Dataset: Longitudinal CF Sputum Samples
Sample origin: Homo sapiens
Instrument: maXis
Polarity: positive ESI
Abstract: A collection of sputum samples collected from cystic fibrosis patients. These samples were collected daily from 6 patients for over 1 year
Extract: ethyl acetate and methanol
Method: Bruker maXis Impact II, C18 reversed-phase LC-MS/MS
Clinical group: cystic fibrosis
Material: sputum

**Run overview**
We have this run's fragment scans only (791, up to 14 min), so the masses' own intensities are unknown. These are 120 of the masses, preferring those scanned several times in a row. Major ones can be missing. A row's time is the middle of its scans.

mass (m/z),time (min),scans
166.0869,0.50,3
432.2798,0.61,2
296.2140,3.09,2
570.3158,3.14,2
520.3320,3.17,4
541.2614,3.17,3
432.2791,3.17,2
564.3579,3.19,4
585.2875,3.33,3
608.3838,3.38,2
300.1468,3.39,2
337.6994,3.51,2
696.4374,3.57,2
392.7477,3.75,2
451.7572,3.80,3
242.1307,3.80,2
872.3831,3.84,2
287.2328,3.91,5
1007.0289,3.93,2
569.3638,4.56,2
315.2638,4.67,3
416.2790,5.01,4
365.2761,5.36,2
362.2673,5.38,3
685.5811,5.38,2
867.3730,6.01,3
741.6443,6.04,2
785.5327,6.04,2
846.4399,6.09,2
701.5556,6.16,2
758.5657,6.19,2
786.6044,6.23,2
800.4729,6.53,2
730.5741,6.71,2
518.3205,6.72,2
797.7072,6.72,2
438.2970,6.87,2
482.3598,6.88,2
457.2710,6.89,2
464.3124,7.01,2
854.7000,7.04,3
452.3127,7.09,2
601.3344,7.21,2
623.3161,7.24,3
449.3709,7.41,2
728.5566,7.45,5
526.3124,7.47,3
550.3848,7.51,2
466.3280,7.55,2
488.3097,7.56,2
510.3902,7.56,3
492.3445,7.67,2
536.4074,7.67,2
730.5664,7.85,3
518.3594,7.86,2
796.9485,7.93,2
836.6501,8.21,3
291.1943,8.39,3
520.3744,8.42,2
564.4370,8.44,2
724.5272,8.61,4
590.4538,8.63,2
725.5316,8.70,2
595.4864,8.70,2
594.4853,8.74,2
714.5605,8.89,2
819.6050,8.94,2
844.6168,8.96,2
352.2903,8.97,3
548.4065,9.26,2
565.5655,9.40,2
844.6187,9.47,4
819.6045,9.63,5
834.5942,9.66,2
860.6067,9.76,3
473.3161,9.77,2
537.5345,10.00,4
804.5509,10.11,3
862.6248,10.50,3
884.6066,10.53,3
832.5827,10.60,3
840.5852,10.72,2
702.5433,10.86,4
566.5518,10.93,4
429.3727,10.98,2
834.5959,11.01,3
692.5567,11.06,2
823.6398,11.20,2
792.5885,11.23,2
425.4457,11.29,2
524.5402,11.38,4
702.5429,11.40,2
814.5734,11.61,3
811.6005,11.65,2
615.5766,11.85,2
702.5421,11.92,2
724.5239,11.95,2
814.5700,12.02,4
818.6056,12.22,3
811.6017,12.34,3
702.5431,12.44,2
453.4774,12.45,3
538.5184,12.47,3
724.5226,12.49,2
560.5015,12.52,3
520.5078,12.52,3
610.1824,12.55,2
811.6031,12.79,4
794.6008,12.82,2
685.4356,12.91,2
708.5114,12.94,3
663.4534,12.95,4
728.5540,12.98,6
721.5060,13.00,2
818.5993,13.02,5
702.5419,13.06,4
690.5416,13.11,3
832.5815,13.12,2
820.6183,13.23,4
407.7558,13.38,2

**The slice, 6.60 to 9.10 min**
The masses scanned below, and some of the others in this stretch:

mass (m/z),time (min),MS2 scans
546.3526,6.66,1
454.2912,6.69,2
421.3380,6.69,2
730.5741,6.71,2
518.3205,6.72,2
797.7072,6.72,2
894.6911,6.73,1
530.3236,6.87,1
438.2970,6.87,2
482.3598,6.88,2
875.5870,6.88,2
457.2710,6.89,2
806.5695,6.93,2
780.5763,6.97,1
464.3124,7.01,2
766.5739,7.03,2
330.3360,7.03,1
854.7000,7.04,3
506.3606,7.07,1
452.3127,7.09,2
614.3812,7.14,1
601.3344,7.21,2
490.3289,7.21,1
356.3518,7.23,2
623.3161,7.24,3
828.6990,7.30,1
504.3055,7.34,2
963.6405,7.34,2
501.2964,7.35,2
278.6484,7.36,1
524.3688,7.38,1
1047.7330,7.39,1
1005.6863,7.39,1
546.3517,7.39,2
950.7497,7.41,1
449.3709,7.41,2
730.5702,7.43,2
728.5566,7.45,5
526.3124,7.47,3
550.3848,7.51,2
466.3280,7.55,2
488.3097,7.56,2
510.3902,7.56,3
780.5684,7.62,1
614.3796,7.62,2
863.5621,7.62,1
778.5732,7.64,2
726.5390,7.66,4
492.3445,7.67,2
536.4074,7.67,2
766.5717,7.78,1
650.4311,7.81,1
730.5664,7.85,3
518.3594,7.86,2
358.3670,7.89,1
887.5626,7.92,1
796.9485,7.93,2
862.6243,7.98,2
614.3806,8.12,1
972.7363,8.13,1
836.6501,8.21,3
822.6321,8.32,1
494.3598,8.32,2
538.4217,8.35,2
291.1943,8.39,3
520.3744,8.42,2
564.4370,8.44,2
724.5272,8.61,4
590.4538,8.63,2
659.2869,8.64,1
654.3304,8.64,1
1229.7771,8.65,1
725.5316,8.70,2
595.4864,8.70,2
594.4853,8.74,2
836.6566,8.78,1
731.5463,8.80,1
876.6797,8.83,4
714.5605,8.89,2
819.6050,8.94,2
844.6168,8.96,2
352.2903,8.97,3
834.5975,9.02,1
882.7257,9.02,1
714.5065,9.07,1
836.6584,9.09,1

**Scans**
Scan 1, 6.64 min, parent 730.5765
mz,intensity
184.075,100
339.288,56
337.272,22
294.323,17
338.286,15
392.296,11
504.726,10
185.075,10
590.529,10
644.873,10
Composition C41H81NO7P+; not identified further. Likely class: Glycerophospholipids. A better scan would help confirm this.
Peaks:
  m/z 590.529 C34H73NO4P+ loss of C7H8O3
  m/z 338.286 C24H36N+

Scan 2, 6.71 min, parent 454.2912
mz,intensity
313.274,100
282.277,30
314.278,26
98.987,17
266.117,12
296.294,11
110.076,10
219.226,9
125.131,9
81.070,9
[M+H]+ of LPE 16:0, C21H44NO7P (rule-based lipid annotation).
Peaks:
  m/z 313.274 C19H37O3+ loss of C2H8NO4P
  m/z 266.117 C10H21NO5P+ loss of C11H24O2
  m/z 81.070 C6H9+

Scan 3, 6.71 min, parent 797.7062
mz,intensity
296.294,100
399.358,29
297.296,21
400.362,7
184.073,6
Composition C46H93N4O6+; not identified further. Likely class: Carboxylic acids and derivatives.
Peaks:
  m/z 399.358 C23H47N2O3+

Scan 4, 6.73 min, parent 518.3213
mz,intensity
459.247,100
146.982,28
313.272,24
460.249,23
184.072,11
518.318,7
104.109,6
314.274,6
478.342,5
Composition C24H50NNaO7P+; not identified further. A better scan would help confirm this.

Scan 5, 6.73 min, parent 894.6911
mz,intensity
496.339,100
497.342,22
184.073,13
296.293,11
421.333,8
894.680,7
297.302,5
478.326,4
Best ion formula, uncertain: C52H97NO8P+.

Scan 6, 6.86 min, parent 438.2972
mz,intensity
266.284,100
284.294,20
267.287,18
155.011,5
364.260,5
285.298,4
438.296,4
[M+H]+ of LPE O-16:1, C21H44NO6P; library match, given at the level the spectrum supports. Double-bond position and branching are not determined.
Peaks:
  m/z 438.296 C21H45NO6P+ precursor
  m/z 266.284 C18H36N+ loss of C3H9O6P
  m/z 155.011 C3H8O5P+

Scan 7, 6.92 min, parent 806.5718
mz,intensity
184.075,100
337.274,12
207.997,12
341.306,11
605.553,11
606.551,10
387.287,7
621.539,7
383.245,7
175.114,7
Fragments are those of a phosphatidylcholine. Mass fits PC 38:6, C46H80NO8P, as [M+H]+.
Peaks:
  m/z 621.539 C39H74O3P+ loss of C7H7NO5
  m/z 606.551 C38H72NO4+
  m/z 605.553 C39H73O4+
  m/z 341.306 C21H41O3+
  m/z 337.274 C21H37O3+

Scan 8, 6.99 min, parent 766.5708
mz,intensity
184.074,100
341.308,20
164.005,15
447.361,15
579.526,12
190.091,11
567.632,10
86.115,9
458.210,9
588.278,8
[M+H]+ of PC O-36:5, C44H80NO7P (rule-based lipid annotation).
Peaks:
  m/z 447.361 C25H52O4P+
  m/z 341.308 C24H39N+•

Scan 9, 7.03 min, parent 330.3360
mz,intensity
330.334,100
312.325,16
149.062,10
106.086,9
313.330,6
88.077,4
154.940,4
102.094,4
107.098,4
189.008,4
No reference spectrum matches. Formula: undetermined. Low-mass fragments fit 106.086 C4H12NO2+, 88.077 C4H10NO+.

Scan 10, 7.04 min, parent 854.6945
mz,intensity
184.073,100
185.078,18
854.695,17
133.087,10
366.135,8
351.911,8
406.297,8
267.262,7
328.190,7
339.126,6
[M+H]+ of PC O-42:3, C50H96NO7P (rule-based lipid annotation).
Peaks:
  m/z 854.695 C50H97NO7P+ precursor
  m/z 406.297 C24H40NO4+
  m/z 328.190 C13H31NO6P+

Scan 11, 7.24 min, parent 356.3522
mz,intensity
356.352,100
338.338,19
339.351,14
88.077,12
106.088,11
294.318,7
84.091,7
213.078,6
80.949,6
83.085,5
Composition C22H46NO2+; not identified further.

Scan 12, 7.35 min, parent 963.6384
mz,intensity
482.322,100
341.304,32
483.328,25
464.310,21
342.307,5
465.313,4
Composition C46H97N2O14P2+; not identified further. Likely class: Glycerophospholipids.

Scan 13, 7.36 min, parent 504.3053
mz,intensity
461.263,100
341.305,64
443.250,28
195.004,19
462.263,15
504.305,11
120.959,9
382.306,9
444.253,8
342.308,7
[M+Na]+ of C23H48NO7P. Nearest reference: LPE 18:0; the fit is partial.
Peaks:
  m/z 504.305 C23H48NNaO7P+ precursor
  m/z 461.263 C21H43NaO7P+ loss of C2H5N
  m/z 341.305 C21H41O3+ loss of C2H7NNaO4P
  m/z 195.004 C3H9NaO6P+

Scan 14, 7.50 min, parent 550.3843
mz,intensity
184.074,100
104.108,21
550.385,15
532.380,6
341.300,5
LPC 20:1, C28H56NO7P, [M+H]+; lysophosphatidylcholine by its class-specific fragments. Double-bond position and branching are not determined.
Peaks:
  m/z 550.385 C28H57NO7P+ precursor
  m/z 532.380 C28H55NO6P+ loss of H2O
  m/z 104.108 C5H14NO+

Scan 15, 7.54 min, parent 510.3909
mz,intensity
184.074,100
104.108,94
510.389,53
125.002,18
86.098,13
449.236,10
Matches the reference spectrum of LPC O-18:0: C26H56NO6P, ion [M+H]+.

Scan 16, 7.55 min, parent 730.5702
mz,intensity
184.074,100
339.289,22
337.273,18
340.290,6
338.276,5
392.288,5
Composition C41H81NO7P+; not identified further. Likely class: Glycerophospholipids.
Peaks:
  m/z 339.289 C21H39O3+
  m/z 337.273 C21H37O3+

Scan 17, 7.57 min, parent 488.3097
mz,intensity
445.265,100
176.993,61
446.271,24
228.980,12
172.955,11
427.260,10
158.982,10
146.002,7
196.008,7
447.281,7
Composition C23H48NNaO6P+; not identified further. A better scan would help confirm this.

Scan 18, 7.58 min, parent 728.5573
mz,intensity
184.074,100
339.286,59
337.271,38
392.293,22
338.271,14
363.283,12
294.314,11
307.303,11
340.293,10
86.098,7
Composition C41H79NO7P+; not identified further. Likely class: Glycerophospholipids. A better scan would help confirm this.
Peaks:
  m/z 392.293 C20H43NO4P+
  m/z 338.271 C20H36NO3+
  m/z 86.098 C5H12N+

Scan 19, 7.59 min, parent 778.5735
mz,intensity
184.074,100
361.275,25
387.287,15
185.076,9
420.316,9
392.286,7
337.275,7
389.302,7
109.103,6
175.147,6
Best ion formula, uncertain: C45H81NO7P+.
Peaks:
  m/z 361.275 C23H37O3+
  m/z 337.275 C21H37O3+

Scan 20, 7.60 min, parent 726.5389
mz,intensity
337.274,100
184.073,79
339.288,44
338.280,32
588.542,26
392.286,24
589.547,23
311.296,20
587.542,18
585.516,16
Best ion formula, uncertain: C41H77NO7P+.
Peaks:
  m/z 587.542 C39H71O3+ loss of C2H6NO4P
  m/z 337.274 C21H37O3+
  m/z 311.296 C20H39O2+

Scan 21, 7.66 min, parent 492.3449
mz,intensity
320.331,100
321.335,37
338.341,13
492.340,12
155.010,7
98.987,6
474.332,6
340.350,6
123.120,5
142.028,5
A weak lead: LPE O-20:2, C25H50NO6P, [M+H]+. A better scan would help confirm this.
Peaks:
  m/z 320.331 C22H42N+ loss of C3H9O6P
  m/z 155.010 C3H8O5P+
  m/z 142.028 C2H9NO4P+

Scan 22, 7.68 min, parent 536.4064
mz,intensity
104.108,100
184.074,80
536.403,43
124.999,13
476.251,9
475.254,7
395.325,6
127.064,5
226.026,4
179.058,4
A weak lead: LPC O-20:1, C28H58NO6P, [M+H]+.
Peaks:
  m/z 536.403 C28H59NO6P+ precursor
  m/z 104.108 C5H14NO+

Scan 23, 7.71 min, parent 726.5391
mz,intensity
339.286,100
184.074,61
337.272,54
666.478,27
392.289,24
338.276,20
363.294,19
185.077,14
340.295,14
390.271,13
Best ion formula, uncertain: C41H77NO7P+.

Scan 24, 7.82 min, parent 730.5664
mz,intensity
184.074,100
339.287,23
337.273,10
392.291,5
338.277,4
Best ion formula, uncertain: C41H79NO7P+. The selected precursor is its M+2 isotope peak.

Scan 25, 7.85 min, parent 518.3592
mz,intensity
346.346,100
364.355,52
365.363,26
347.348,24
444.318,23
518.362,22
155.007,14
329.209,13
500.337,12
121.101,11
Probably LPE O-22:3, C27H52NO6P, as [M+H]+.

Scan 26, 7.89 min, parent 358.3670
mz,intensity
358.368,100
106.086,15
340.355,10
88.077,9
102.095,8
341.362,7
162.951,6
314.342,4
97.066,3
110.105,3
Best ion formula, uncertain: C22H48NO2+. The call may need more than this one scan.

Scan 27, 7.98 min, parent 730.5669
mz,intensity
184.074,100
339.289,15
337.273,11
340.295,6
Best ion formula, uncertain: C41H79NO7P+. The selected precursor is its M+2 isotope peak.

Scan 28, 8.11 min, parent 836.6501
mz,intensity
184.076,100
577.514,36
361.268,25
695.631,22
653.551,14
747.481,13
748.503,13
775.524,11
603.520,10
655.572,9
Best ion formula, uncertain: C49H91NO7P+.

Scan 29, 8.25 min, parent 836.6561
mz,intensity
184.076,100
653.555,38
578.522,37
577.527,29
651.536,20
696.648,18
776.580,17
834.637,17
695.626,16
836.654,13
A weak lead: PS O-39:1, C45H88NO9P, [M+NH4]+. The selected precursor is its M+1 isotope peak.

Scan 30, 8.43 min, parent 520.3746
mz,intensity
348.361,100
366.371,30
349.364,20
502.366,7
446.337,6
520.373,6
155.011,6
Best ion formula, uncertain: C27H55NO6P+. A better scan would help confirm this.

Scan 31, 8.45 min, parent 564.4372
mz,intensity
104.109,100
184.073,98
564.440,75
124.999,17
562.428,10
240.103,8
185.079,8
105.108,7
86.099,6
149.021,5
Best ion formula, uncertain: C30H63NO6P+. A better scan would help confirm this.

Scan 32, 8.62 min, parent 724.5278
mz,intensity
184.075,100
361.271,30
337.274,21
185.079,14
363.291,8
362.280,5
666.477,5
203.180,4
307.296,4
Composition C41H75NO7P+; not identified further. Likely class: Glycerophospholipids. A better scan would help confirm this.
Peaks:
  m/z 363.291 C23H39O3+
  m/z 337.274 C21H37O3+
  m/z 203.180 C15H23+

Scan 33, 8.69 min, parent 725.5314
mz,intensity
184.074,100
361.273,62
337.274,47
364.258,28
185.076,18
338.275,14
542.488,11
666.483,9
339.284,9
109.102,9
A weak lead: PE O-36:5, C41H74NO7P, [M+H]+. The selected precursor is its M+1 isotope peak.

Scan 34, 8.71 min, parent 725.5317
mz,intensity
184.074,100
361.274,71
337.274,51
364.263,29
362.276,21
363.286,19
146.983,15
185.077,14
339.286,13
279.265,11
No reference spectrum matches. Formula: undetermined.

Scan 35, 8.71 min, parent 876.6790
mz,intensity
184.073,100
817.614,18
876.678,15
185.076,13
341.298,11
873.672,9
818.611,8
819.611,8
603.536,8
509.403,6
Likely formula C52H94NO7P ([M+H]+, ion C52H95NO7P+). A better scan would help confirm this.
Peaks:
  m/z 876.678 C52H95NO7P+ precursor
  m/z 818.611 C48H85NO7P+ loss of C4H10
  m/z 817.614 C49H86O7P+ loss of C3H9N
  m/z 603.536 C39H71O4+
  m/z 509.403 C34H53O3+

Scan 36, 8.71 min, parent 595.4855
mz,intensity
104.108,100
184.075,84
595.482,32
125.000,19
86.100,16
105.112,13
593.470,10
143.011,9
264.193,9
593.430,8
Best ion formula, uncertain: C32H69NO6P+. The selected precursor is its M+1 isotope peak.

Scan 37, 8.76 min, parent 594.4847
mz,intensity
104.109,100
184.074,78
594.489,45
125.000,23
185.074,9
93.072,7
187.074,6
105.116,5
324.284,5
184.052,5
Likely formula C32H68NO6P ([M+H]+, ion C32H69NO6P+). A better scan would help confirm this.
Peaks:
  m/z 594.489 C32H69NO6P+ precursor
  m/z 187.074 C5H16O5P+
  m/z 125.000 C2H6O4P+

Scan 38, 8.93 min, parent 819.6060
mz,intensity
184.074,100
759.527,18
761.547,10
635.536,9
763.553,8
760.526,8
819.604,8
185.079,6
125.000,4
A weak lead: PC O-40:7, C48H84NO7P, [M+H]+. The selected precursor is its M+1 isotope peak.

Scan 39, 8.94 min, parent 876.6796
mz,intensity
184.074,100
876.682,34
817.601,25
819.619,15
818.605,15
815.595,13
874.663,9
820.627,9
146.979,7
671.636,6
A weak lead: PC O-44:6, C52H94NO7P, [M+H]+.
Peaks:
  m/z 876.682 C52H95NO7P+ precursor
  m/z 820.627 C48H87NO7P+ loss of C4H8
  m/z 819.619 C48H86NO7P+•
  m/z 818.605 C48H85NO7P+ loss of C4H10
  m/z 671.636 C45H83O3+

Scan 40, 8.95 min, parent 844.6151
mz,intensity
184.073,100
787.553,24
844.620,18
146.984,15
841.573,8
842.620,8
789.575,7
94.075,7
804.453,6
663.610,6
A weak lead: PC O-42:8, C50H86NO7P, [M+H]+. A better scan would help confirm this.
Peaks:
  m/z 844.620 C50H87NO7P+ precursor
  m/z 787.553 C46H78NO7P+•

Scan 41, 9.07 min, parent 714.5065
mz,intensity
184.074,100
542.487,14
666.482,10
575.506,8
Composition C39H73NO8P+; not identified further.
Peaks:
  m/z 575.506 C37H67O4+ loss of C2H6NO4P

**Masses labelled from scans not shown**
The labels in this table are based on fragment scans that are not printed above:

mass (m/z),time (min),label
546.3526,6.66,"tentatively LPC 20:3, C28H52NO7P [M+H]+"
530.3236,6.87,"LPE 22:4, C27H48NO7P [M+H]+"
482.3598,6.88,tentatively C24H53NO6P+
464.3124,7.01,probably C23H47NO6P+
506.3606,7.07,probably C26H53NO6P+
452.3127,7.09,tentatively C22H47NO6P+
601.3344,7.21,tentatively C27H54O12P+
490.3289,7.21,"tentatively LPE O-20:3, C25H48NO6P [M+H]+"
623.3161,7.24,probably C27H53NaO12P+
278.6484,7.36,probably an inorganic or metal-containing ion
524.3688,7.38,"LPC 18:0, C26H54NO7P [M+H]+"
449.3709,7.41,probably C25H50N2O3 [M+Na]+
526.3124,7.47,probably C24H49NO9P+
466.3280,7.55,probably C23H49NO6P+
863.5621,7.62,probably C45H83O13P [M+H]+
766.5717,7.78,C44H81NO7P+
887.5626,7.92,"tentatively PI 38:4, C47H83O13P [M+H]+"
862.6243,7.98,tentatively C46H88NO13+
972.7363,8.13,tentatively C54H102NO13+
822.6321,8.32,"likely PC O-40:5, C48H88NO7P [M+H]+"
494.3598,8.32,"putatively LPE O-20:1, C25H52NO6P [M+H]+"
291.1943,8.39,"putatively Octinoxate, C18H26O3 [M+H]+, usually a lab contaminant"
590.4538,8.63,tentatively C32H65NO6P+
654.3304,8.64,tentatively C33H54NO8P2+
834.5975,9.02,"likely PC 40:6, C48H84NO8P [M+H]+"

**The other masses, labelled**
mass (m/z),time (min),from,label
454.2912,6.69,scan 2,"LPE 16:0, C21H44NO7P [M+H]+"
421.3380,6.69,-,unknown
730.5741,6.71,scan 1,probably C41H81NO7P+
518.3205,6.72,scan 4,probably C24H50NNaO7P+
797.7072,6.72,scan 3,C46H93N4O6+
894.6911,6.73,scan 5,tentatively C52H97NO8P+
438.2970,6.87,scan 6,"putatively LPE O-16:1, C21H44NO6P [M+H]+"
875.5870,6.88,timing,probably [2M+H]+ of the molecule that gives 438.2970 (putatively LPE O-16:1)
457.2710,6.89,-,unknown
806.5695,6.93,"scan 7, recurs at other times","PC 38:6, C46H80NO8P [M+H]+ (perhaps background, or a peak's tail)"
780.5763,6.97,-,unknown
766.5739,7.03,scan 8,"PC O-36:5, C44H80NO7P [M+H]+"
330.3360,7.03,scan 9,unknown
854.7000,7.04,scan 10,"PC O-42:3, C50H96NO7P [M+H]+"
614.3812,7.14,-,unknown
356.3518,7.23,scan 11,probably C22H46NO2+
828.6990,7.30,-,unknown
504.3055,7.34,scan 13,"tentatively LPE 18:0 or an isomer, C23H48NO7P [M+Na]+"
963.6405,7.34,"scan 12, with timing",probably [2M+H]+ of the molecule that gives 504.3055 (tentatively LPE 18:0 or an isomer)
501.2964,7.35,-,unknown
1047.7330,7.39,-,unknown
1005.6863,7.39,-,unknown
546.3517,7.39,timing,probably [M+Na]+ of the molecule that gives 524.3688 (LPC 18:0)
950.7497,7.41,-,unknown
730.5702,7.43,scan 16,C41H81NO7P+
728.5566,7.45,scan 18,probably C41H79NO7P+
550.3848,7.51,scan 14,"LPC 20:1, C28H56NO7P [M+H]+"
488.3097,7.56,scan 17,probably C23H48NNaO6P+
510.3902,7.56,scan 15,"putatively LPC O-18:0, C26H56NO6P [M+H]+"
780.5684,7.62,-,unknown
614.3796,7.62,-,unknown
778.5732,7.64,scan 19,tentatively C45H81NO7P+
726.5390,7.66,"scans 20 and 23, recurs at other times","tentatively C41H77NO7P+ (perhaps background, or a peak's tail)"
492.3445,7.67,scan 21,"tentatively LPE O-20:2, C25H50NO6P [M+H]+"
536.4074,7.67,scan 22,"tentatively LPC O-20:1, C28H58NO6P [M+H]+"
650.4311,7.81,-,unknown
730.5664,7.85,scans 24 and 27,perhaps an isotope peak of C41H79NO7P+
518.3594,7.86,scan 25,"likely LPE O-22:3, C27H52NO6P [M+H]+"
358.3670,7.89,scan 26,tentatively C22H48NO2+
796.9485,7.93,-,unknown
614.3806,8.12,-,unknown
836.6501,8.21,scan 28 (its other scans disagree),tentatively C49H91NO7P+
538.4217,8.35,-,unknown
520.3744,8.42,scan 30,tentatively C27H55NO6P+
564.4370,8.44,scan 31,tentatively C30H63NO6P+
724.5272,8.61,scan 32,probably C41H75NO7P+
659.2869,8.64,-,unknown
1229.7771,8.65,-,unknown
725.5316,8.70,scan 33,perhaps an isotope peak of C41H75NO7P+
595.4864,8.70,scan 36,perhaps an isotope peak of C32H69NO6P+
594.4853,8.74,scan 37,probably C32H68NO6P [M+H]+
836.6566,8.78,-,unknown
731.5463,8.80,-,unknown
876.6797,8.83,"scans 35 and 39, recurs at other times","tentatively PC O-44:6, C52H94NO7P [M+H]+ (perhaps background, or a peak's tail)"
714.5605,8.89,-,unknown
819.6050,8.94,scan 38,perhaps an isotope peak of C48H85NO7P+
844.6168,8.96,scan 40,"tentatively PC O-42:8, C50H86NO7P [M+H]+"
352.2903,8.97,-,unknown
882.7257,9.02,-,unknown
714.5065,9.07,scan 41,C39H73NO8P+
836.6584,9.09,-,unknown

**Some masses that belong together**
- At 6.87 min, 2 masses probably come from one molecule, putatively LPE O-16:1 (C21H44NO6P): 438.2970 [M+H]+ and 875.5870 [2M+H]+.
- At 7.34 min, 2 masses probably come from one molecule, tentatively LPE 18:0 or an isomer (C23H48NO7P): 504.3055 [M+Na]+ and 963.6405 [2M+H]+.
- At 7.38 min, 2 masses probably come from one molecule, LPC 18:0 (C26H54NO7P): 524.3688 [M+H]+ and 546.3517 [M+Na]+.